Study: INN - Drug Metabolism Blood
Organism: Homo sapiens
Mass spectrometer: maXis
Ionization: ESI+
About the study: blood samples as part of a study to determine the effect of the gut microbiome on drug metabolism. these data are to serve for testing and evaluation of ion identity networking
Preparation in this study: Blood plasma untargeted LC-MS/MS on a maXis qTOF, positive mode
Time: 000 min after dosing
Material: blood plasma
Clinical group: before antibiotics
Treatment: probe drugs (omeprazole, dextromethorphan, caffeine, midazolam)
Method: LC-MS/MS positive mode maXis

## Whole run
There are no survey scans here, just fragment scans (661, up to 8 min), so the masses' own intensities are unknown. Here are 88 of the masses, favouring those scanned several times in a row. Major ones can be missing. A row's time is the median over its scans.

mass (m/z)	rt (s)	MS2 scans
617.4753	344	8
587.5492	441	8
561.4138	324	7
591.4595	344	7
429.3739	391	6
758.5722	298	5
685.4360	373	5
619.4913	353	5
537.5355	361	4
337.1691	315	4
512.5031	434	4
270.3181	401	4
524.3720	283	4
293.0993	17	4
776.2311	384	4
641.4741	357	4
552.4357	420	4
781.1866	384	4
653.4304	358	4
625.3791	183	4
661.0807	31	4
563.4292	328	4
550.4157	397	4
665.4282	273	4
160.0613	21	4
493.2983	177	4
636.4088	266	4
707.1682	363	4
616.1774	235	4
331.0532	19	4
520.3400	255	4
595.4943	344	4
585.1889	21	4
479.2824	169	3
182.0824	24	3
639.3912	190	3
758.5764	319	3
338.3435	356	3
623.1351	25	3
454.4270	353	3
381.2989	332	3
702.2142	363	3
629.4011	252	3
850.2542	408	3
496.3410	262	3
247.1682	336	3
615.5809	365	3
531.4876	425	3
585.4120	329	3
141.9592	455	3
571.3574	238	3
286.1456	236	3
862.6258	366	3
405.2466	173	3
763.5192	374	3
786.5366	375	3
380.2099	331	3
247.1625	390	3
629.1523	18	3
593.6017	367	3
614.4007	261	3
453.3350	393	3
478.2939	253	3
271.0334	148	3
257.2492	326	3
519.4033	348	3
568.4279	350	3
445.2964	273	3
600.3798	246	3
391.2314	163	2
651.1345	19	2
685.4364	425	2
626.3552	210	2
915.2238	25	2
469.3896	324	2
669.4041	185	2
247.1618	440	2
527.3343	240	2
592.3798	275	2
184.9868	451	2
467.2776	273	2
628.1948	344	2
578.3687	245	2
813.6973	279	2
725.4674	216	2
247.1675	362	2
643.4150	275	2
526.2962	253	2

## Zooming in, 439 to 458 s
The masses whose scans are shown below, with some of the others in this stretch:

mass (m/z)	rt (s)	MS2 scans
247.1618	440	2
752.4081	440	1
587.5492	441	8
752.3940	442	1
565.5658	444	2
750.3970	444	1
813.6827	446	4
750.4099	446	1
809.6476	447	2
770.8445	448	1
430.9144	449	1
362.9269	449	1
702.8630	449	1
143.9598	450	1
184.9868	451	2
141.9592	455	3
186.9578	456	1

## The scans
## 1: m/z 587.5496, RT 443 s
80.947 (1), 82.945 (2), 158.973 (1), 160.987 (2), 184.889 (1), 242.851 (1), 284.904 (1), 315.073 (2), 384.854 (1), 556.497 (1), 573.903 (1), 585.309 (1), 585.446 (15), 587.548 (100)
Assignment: The ion is C36H72N2NaO2+. Another ion of the same compound would help confirm this.

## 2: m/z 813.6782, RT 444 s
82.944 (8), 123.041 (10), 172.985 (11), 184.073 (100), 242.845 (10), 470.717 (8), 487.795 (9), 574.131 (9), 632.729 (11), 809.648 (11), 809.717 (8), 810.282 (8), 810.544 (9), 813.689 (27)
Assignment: Tentatively the lipid SM 42:2;O2 (C47H93N2O6P, [M+H]+). This scan alone may not settle the call. Confidence 0.69.
Peak assignments: 813.689 precursor; 184.073 C5H15NO4P+

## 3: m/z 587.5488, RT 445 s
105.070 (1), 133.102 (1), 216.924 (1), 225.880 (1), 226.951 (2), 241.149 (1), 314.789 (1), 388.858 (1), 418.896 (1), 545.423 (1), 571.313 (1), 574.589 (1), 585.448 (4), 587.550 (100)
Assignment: The ion is C36H72N2NaO2+. Another ion of the same compound would help confirm this.

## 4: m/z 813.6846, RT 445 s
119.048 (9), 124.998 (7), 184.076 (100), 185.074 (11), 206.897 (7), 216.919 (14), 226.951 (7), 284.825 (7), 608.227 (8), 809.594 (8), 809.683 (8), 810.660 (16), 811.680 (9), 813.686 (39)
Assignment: Probably SM 42:2;O2, C47H93N2O6P, as [M+H]+. Confidence 0.75.
Peak assignments: 813.686 precursor; 184.076 C12H10NO+; 124.998 C4HN2O3+; 119.048 C8H7O+

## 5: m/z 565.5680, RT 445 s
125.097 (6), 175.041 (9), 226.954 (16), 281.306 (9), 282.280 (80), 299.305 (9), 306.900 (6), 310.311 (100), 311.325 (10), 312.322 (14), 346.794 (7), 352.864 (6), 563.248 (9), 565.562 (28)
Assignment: Tentatively N-[2-(hexadecanoylamino)ethyl]octadecanamide, CCCCCCCCCCCCCCCCCC(=O)NCCNC(=O)CCCCCCCCCCCCCCC or a related isomer (C36H72N2O2, [M+H]+). This scan alone may not settle the call. Confidence 0.69.
Peak assignments: 565.562 precursor; 310.311 C20H40NO+; 299.305 C18H39N2O+; 282.280 C18H36NO+; 125.097 C8H13O+

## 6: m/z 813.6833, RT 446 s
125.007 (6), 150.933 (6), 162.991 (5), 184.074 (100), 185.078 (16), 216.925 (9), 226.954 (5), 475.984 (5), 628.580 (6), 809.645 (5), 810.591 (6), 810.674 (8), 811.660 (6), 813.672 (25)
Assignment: Level 3: SM 42:2;O2 | C47H93N2O6P | [M+H]+. Sum composition; the individual chains are not resolved.
Peak assignments: 628.580 C38H79NO3P+; 162.991 C3H4N2O4P+

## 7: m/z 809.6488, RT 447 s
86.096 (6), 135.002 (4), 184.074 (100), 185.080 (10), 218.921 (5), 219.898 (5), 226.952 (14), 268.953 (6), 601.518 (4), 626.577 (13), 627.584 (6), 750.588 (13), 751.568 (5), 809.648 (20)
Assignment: Tentatively the lipid SM 42:4;O2 (C47H89N2O6P, [M+H]+). Confidence 0.58.
Peak assignments: 809.648 precursor; 751.568 C43H80N2O6P+ (C4H10 lost); 750.588 C44H81NO6P+ (C3H9N lost); 86.096 C5H12N+

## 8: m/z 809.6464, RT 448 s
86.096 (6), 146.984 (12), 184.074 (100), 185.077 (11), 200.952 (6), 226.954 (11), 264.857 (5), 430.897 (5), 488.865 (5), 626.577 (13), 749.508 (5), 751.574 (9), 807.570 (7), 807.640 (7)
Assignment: Tentatively the lipid SM 42:4;O2 (C47H89N2O6P, [M+H]+). This scan alone may not settle the call. Confidence 0.66.
Peak assignments: 751.574 C43H80N2O6P+ (C4H10 lost); 146.984 C4H4O4P+; 86.096 C5H12N+

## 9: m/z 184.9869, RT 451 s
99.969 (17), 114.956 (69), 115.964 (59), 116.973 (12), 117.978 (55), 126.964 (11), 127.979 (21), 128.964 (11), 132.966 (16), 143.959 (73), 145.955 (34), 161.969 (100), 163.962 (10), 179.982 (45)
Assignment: Reads as inorganic or metal-containing ion. Confidence 0.80.

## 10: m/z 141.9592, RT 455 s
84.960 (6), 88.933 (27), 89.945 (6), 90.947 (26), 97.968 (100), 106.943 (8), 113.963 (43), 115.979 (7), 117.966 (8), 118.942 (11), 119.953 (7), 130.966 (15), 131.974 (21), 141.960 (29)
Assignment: Reads as inorganic or metal-containing ion. Confidence 0.80.

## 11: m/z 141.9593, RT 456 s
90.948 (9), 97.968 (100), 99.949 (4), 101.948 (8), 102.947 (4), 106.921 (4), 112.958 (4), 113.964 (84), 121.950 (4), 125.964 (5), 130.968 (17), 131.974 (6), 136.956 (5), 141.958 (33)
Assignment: Reads as inorganic or metal-containing ion. Confidence 0.80.

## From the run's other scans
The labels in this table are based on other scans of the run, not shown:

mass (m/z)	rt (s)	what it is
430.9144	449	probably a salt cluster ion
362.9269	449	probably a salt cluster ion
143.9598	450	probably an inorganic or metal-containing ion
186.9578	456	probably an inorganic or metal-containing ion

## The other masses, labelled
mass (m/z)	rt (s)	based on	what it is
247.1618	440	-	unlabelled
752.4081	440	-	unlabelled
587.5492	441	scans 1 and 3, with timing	probably [M+Na]+ of the molecule that gives 565.5658 (tentatively N-[2-(hexadecanoylamino)ethyl]octadecanamide or an isomer), usually a lab contaminant
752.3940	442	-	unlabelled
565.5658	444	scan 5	tentatively N-[2-(hexadecanoylamino)ethyl]octadecanamide or an isomer, C36H72N2O2 [M+H]+, usually a lab contaminant
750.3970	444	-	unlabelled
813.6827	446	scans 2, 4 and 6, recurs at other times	likely SM 42:2;O2, C47H93N2O6P [M+H]+ (perhaps background, or a peak's tail)
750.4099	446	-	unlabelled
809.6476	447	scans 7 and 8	tentatively SM 42:4;O2, C47H89N2O6P [M+H]+
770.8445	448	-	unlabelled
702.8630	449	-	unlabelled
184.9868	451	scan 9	probably an inorganic or metal-containing ion
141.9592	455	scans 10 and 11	probably an inorganic or metal-containing ion

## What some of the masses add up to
- At 444 s, 2 masses probably come from one molecule, tentatively N-[2-(hexadecanoylamino)ethyl]octadecanamide or an isomer (C36H72N2O2), usually a lab contaminant: 565.5658 [M+H]+ and 587.5492 [M+Na]+.